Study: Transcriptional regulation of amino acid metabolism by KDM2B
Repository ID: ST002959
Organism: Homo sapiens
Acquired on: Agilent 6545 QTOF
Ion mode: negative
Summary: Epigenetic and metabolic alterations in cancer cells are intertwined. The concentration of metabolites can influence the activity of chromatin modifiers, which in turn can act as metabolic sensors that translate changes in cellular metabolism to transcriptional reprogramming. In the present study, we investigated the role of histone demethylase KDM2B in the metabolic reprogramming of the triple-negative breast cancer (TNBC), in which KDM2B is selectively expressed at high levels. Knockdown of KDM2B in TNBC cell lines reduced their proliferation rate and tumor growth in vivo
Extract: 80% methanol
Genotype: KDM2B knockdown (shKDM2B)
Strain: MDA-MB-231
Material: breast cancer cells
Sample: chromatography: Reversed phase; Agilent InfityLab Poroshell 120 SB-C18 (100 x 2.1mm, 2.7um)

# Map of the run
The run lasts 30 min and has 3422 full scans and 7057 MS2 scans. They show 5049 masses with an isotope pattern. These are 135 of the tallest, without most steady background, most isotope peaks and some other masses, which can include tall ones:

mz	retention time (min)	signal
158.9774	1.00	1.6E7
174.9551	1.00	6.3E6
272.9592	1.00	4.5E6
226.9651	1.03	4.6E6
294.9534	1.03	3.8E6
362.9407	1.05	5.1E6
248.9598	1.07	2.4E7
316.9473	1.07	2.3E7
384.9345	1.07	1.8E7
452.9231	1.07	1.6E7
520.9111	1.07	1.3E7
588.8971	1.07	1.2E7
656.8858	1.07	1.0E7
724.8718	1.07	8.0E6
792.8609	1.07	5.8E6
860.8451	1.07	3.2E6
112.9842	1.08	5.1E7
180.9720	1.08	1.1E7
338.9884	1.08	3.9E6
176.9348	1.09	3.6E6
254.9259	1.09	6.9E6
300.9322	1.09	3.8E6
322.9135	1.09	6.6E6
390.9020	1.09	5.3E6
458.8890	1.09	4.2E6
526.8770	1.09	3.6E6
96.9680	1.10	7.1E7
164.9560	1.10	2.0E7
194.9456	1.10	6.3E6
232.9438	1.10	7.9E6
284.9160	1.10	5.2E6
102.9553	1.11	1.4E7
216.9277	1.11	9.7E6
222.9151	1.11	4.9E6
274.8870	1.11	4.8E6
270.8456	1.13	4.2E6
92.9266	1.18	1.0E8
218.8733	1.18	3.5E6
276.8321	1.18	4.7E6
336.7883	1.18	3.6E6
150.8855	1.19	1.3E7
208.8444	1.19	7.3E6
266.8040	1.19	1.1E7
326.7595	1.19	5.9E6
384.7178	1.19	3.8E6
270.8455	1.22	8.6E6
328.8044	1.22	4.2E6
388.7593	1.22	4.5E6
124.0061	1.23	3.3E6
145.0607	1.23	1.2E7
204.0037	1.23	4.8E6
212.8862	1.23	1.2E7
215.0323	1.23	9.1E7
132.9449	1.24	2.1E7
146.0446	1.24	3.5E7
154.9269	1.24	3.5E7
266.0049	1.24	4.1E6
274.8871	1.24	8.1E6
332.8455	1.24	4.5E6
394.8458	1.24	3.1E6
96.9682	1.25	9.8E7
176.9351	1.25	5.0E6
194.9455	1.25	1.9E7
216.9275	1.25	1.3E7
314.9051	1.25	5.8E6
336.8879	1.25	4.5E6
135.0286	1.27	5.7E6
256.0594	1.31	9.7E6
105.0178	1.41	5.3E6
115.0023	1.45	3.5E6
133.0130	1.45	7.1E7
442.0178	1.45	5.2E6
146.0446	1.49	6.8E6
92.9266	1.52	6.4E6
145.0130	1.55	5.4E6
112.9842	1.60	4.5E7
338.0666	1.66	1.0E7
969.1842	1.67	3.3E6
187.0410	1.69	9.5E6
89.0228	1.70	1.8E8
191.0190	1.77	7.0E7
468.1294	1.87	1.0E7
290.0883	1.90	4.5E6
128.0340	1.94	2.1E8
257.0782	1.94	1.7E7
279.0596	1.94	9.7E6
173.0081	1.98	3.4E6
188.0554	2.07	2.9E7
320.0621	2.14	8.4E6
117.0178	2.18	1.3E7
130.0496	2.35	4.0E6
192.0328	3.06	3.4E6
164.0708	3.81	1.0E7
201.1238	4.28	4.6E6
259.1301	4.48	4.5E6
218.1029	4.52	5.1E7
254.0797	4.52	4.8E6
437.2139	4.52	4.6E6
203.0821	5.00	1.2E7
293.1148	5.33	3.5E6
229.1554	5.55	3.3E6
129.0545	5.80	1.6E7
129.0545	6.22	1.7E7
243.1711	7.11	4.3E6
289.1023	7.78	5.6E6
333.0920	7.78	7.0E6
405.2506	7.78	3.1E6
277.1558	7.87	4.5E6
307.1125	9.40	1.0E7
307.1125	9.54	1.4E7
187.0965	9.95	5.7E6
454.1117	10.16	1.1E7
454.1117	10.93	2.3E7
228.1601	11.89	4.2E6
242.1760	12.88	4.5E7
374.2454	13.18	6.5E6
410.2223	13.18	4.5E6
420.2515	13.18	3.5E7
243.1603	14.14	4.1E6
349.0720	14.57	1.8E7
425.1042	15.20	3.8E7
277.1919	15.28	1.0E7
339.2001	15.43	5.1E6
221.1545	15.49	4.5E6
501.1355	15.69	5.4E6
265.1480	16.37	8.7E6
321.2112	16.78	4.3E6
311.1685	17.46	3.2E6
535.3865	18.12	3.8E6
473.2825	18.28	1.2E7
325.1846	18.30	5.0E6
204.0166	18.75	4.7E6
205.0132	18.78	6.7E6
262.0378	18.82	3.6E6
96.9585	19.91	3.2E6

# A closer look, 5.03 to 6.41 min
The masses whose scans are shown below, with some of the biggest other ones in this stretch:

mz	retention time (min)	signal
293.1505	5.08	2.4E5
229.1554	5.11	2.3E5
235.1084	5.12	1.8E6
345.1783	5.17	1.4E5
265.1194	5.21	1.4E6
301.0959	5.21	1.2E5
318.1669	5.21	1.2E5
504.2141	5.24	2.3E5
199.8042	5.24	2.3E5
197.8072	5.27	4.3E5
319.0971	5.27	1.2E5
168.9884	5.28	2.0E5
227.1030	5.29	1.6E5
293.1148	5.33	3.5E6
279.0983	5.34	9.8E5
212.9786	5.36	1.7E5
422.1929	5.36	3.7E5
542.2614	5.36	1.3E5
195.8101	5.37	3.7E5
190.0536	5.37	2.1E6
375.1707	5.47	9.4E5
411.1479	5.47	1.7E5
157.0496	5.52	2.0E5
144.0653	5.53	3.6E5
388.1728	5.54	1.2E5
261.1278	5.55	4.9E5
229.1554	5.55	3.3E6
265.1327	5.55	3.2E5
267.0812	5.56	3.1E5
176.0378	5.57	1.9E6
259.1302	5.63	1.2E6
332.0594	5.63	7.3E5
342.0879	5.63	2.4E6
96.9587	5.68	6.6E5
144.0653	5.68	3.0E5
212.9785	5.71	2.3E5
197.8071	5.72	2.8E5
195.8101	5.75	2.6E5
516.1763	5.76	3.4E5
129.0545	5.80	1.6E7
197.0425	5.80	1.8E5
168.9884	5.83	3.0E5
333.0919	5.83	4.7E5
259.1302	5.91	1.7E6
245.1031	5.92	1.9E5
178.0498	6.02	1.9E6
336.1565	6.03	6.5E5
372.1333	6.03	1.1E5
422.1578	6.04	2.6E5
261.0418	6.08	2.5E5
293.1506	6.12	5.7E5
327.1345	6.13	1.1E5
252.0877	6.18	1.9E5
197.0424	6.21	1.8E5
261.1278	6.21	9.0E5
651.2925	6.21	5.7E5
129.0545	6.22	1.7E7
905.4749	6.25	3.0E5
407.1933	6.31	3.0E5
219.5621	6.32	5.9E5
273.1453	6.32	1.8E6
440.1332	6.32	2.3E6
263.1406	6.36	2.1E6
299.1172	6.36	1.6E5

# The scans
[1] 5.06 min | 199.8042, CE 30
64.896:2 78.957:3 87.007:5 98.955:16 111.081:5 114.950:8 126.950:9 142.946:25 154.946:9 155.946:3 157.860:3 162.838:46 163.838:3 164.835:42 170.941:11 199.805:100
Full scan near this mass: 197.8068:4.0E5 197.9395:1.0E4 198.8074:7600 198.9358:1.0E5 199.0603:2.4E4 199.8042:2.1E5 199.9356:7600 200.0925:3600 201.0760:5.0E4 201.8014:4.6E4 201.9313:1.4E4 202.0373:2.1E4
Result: Likely inorganic or metal-containing ion.

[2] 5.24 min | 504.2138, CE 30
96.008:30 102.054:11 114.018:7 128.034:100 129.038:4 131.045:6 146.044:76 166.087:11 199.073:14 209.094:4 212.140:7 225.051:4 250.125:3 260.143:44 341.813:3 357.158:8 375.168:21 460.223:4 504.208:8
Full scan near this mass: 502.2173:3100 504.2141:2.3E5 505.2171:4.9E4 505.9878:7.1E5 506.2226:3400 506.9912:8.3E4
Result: Mass differences fit C5H7NO3 to 375.168.

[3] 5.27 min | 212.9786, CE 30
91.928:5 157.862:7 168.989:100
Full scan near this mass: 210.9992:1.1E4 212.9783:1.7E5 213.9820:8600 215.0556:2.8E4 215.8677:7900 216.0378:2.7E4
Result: [M-H]- of C4HF7O2, probably PFBA, O=C(O)C(F)(F)C(F)(F)C(F)(F)F.
Possible structures for C4HF7O2 [M-H]- (probability): PFBA, O=C(O)C(F)(F)C(F)(F)C(F)(F)F: 71%; none of these: 29%

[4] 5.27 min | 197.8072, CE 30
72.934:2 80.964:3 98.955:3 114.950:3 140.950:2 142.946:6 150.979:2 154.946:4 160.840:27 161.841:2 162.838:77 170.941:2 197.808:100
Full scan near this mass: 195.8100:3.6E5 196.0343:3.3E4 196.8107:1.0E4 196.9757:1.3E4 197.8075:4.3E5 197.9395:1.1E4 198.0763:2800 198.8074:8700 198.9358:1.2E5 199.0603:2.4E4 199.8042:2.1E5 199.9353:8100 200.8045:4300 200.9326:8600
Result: Likely inorganic or metal-containing ion.

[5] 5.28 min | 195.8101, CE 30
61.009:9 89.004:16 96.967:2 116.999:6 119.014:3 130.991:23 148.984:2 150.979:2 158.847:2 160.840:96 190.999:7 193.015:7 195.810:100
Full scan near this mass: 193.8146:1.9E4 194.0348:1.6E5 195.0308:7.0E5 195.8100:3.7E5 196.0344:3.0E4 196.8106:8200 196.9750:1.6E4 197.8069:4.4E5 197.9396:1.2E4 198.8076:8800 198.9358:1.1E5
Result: Likely inorganic or metal-containing ion. The spectrum may be mixed.

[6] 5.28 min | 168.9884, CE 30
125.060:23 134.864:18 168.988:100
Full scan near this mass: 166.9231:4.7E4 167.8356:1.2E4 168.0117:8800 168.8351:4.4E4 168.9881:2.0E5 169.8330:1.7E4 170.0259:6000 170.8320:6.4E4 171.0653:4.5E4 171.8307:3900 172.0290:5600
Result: Likely inorganic or metal-containing ion. A better scan would help confirm this.

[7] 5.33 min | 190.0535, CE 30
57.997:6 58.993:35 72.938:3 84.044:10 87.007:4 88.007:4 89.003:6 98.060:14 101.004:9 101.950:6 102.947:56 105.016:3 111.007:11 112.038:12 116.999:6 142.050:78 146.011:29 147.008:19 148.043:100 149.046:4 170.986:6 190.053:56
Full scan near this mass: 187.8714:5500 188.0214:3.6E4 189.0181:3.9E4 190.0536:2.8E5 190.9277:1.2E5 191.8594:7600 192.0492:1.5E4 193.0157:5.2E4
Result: Mass differences fit CH4S to 142.050. Tentatively N-acetyl-dl-methionine, CSCCC(NC(C)=O)C(=O)O (C7H13NO3S, [M-H]-). Class: Carboxylic acids and derivatives.
Possible structures for C7H13NO3S [M-H]- (probability): N-acetyl-dl-methionine, CSCCC(NC(C)=O)C(=O)O: 51%; none of these: 49%

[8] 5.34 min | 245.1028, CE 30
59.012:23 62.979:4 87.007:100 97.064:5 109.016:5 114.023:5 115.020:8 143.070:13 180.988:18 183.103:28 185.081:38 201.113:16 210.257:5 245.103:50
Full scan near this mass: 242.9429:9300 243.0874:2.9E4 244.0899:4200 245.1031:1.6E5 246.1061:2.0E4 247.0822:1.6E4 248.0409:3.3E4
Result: Mass differences fit C2H4O2 to 185.081. Formula candidates: C11H17O6-, score 0.75. If right, neutral C11H18O6, [M-H]-.

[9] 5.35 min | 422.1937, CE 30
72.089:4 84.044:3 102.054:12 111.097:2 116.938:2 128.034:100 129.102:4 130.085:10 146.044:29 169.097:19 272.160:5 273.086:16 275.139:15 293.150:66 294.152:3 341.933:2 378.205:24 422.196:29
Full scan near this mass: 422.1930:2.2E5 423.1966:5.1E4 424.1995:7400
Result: Ion formula C20H28N3O7-; adduct and structure open.

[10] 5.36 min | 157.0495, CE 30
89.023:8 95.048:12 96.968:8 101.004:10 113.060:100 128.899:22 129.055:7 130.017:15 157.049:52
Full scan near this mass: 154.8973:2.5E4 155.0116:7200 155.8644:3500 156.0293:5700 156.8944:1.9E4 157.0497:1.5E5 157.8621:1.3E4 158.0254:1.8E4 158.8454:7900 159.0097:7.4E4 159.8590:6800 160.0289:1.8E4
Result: Mass differences fit CO2 to 113.060. C7H9O4-; most likely C7H10O4 as [M-H]-. No structure assigned.

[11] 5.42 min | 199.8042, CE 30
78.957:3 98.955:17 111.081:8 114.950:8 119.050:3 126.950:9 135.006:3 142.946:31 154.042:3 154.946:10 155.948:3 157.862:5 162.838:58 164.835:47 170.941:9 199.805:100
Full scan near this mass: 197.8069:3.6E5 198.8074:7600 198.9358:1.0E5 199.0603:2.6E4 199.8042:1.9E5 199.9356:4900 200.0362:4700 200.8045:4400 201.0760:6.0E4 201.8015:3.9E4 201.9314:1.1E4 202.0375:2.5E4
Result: Likely inorganic or metal-containing ion.

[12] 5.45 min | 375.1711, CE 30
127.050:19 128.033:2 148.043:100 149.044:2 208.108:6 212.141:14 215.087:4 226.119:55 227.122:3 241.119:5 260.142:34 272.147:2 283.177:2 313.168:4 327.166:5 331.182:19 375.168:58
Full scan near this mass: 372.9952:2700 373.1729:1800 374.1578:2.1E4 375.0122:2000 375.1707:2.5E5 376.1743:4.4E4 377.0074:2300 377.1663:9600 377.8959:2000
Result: Ion formula C15H27N4O5S-; adduct and structure open.

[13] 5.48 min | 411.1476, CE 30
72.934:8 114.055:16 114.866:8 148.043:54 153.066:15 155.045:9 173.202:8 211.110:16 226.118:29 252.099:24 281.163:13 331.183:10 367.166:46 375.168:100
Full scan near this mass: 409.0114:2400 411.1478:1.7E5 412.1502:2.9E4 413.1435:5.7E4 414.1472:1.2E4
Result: C15H28ClN4O5S-; most likely C15H28N4O5S as [M+Cl]-. No structure assigned. This ion alone may not settle the call.

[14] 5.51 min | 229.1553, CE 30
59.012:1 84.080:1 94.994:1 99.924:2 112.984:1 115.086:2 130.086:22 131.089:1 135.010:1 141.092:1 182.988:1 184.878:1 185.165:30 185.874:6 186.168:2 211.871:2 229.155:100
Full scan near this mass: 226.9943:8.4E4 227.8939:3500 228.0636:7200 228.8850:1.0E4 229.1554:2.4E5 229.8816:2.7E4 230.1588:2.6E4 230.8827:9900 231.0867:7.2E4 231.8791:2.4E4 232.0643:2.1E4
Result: Mass differences fit CO2 to 185.165. Formula candidates: C11H21N2O3-, score 0.63. If right, neutral C11H22N2O3, [M-H]-.

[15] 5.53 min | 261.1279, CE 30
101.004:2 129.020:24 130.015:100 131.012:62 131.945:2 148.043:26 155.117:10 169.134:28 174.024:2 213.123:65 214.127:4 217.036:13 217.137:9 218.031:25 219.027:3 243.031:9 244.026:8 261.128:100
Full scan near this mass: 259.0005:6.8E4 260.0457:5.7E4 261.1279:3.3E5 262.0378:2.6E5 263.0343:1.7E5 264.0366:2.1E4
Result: Mass differences fit CH4S to 213.123.

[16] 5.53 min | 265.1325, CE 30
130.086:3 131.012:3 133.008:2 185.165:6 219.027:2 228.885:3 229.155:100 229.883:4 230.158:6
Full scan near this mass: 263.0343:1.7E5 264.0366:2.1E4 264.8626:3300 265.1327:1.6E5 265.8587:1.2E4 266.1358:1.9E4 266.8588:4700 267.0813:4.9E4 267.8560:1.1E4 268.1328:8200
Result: C11H22ClN2O3-; most likely C11H22N2O3 as [M+Cl]-. No structure assigned.
Possible structures for C11H22N2O3 [M+Cl]- (probability): Valylleucine, CC(C)CC(NC(=O)C(N)C(C)C)C(=O)O: 27%; ValylIsoleucine, CCC(C)C(NC(=O)C(N)C(C)C)C(=O)O: 14%; Leucylvaline, CC(C)CC(N)C(=O)NC(C(=O)O)C(C)C: 4%; none of these: 55%

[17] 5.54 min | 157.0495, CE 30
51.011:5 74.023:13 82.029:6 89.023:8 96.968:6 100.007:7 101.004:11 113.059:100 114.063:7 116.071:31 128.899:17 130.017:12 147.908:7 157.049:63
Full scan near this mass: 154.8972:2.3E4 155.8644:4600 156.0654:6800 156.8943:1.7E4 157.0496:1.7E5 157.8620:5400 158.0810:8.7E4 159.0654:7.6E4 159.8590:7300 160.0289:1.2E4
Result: Mass differences fit CO2 to 113.059.

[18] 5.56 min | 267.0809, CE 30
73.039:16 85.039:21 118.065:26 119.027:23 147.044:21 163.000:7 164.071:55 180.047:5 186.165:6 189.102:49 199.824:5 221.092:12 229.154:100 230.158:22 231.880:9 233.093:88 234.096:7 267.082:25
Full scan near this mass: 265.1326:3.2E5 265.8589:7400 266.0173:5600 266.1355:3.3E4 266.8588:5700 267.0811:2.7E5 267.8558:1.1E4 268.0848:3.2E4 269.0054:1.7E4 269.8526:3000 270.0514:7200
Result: Ion formula C12H15N2O3S-; adduct and structure open.

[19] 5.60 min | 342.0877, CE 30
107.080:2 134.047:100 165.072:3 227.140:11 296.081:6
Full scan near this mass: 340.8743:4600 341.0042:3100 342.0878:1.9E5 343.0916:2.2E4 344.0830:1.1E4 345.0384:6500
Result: Ion formula C12H16N5O5S-; adduct and structure open.

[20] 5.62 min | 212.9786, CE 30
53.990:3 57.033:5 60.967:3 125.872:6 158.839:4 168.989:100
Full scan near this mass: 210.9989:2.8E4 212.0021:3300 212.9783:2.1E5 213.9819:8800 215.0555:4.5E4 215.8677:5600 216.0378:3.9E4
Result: [M-H]- of C4HF7O2, probably PFBA, O=C(O)C(F)(F)C(F)(F)C(F)(F)F. A better scan would help confirm this.
Possible structures for C4HF7O2 [M-H]- (probability): PFBA, O=C(O)C(F)(F)C(F)(F)C(F)(F)F: 89%; none of these: 11%

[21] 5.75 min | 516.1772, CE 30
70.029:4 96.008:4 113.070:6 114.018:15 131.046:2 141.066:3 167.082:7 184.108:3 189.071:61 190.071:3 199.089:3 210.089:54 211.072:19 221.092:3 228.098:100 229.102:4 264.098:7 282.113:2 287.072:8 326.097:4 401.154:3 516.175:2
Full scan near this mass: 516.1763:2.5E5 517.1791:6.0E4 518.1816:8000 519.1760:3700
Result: C20H30N5O9S-; most likely C20H31N5O9S as [M-H]-. No structure assigned.
Possible structures for C20H31N5O9S [M-H]- (probability): CSCCC(NC(C)=O)C(=O)NC(CC(=O)O)C(=O)N1CCCC1C(=O)NC(CC(N)=O)C(=O)O (in silico): 14%; none of these: 86%

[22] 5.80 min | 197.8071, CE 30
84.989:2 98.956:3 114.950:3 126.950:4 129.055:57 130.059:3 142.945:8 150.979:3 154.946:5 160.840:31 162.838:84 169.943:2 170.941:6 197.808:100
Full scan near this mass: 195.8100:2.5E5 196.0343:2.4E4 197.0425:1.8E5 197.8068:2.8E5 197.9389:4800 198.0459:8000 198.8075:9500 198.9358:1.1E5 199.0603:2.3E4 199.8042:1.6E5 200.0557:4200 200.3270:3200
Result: Likely inorganic or metal-containing ion.

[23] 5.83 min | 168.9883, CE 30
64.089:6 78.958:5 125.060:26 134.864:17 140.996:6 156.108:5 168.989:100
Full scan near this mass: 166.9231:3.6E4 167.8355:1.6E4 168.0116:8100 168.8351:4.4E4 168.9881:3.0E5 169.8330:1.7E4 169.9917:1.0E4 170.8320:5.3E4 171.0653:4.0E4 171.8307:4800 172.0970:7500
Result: Likely inorganic or metal-containing ion. A better scan would help confirm this.

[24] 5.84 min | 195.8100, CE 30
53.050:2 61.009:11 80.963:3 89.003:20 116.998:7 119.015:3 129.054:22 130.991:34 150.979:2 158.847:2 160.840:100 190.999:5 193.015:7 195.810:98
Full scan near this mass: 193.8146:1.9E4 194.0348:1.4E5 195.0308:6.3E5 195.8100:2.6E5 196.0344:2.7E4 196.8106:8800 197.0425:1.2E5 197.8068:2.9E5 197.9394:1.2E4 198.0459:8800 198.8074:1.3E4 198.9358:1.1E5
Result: Likely inorganic or metal-containing ion. The spectrum may be mixed.

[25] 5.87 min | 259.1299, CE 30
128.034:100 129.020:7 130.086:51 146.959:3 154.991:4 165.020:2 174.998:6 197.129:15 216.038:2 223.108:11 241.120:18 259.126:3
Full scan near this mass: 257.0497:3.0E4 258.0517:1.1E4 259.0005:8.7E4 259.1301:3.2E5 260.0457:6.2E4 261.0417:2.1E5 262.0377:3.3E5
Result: Mass differences fit 2 H2O to 223.108, C5H7NO3 to 130.086. Best ion formula, uncertain: C11H19N2O5-. The call may need more than this one scan.

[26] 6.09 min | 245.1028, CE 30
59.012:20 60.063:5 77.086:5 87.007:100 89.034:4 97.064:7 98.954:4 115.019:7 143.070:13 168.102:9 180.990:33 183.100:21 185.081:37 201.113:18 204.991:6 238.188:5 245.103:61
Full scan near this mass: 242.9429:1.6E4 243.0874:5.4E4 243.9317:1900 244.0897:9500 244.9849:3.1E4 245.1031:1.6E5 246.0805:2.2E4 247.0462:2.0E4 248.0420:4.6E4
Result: Mass differences fit C2H4O2 to 185.081.

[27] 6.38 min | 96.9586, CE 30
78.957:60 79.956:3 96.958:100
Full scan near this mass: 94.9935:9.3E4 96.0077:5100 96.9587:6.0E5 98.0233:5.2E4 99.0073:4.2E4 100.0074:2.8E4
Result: Likely inorganic or metal-containing ion.

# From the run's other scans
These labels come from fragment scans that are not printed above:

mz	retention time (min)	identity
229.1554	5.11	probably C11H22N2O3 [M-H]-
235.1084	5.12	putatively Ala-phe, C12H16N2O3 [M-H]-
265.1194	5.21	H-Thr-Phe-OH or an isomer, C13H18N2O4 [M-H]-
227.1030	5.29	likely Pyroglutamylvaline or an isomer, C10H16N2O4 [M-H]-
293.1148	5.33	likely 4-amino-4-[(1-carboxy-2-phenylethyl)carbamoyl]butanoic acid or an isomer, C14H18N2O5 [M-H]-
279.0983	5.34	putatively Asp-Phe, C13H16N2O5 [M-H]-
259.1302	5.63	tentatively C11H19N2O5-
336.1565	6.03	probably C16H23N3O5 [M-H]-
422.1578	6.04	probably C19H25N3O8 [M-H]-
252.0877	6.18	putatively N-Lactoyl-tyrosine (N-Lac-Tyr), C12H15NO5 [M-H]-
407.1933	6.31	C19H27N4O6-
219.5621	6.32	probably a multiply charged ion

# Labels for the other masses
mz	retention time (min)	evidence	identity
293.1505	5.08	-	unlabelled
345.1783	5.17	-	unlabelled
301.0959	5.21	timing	probably [M+Cl]- of the molecule that gives 265.1194 (H-Thr-Phe-OH or an isomer)
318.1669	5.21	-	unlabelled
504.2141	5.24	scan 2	unlabelled
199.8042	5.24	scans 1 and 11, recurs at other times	probably an inorganic or metal-containing ion (perhaps background, or a peak's tail)
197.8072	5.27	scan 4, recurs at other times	probably an inorganic or metal-containing ion (perhaps background, or a peak's tail)
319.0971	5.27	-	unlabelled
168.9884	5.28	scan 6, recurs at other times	probably an inorganic or metal-containing ion (perhaps background, or a peak's tail)
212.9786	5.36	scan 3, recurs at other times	likely PFBA, C4HF7O2 [M-H]-, usually a lab contaminant (perhaps background, or a peak's tail)
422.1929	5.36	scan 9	C20H28N3O7-
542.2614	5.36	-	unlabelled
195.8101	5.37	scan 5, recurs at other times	probably an inorganic or metal-containing ion (perhaps background, or a peak's tail)
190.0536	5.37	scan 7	tentatively N-acetyl-dl-methionine, C7H13NO3S [M-H]-
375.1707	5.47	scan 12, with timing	probably [M-H]- of the molecule that gives 411.1479 (C15H28N4O5S)
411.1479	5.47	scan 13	probably C15H28N4O5S [M+Cl]-
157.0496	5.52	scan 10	probably C7H10O4 [M-H]-
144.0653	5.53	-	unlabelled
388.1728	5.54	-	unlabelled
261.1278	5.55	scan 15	unlabelled
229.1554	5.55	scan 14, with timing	probably [M-H]- of the molecule that gives 265.1327 (C11H22N2O3)
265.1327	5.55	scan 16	probably C11H22N2O3 [M+Cl]-
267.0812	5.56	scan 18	probably C12H15N2O3S-
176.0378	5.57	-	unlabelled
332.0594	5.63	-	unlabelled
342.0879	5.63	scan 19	C12H16N5O5S-
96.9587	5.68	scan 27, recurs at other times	probably an inorganic or metal-containing ion (perhaps background, or a peak's tail)
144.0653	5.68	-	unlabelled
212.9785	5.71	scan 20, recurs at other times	likely PFBA, C4HF7O2 [M-H]-, usually a lab contaminant (perhaps background, or a peak's tail)
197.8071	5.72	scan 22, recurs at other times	probably an inorganic or metal-containing ion (perhaps background, or a peak's tail)
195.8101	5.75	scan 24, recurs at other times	probably an inorganic or metal-containing ion (perhaps background, or a peak's tail)
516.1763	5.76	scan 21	probably C20H31N5O9S [M-H]-
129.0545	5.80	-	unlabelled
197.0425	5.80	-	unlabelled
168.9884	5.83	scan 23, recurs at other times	probably an inorganic or metal-containing ion (perhaps background, or a peak's tail)
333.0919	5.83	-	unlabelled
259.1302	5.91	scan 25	tentatively C11H19N2O5-
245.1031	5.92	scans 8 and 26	unlabelled
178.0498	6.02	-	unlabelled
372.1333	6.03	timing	probably [M+Cl]- of the molecule that gives 336.1565 (C16H23N3O5)
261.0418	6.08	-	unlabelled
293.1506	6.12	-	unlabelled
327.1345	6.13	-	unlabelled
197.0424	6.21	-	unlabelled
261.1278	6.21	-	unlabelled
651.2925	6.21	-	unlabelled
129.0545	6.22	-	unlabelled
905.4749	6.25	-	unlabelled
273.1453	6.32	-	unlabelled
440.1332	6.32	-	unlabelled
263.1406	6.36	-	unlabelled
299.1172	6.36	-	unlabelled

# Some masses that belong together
- At 5.21 min, 2 masses probably come from one molecule, H-Thr-Phe-OH or an isomer (C13H18N2O4): 265.1194 [M-H]- and 301.0959 [M+Cl]-.
- At 5.47 min, 2 masses probably come from one molecule, C15H28N4O5S: 411.1479 [M+Cl]- and 375.1707 [M-H]-.
- At 5.55 min, 2 masses probably come from one molecule, C11H22N2O3: 265.1327 [M+Cl]- and 229.1554 [M-H]-.
- At 6.03 min, 2 masses probably come from one molecule, C16H23N3O5: 336.1565 [M-H]- and 372.1333 [M+Cl]-.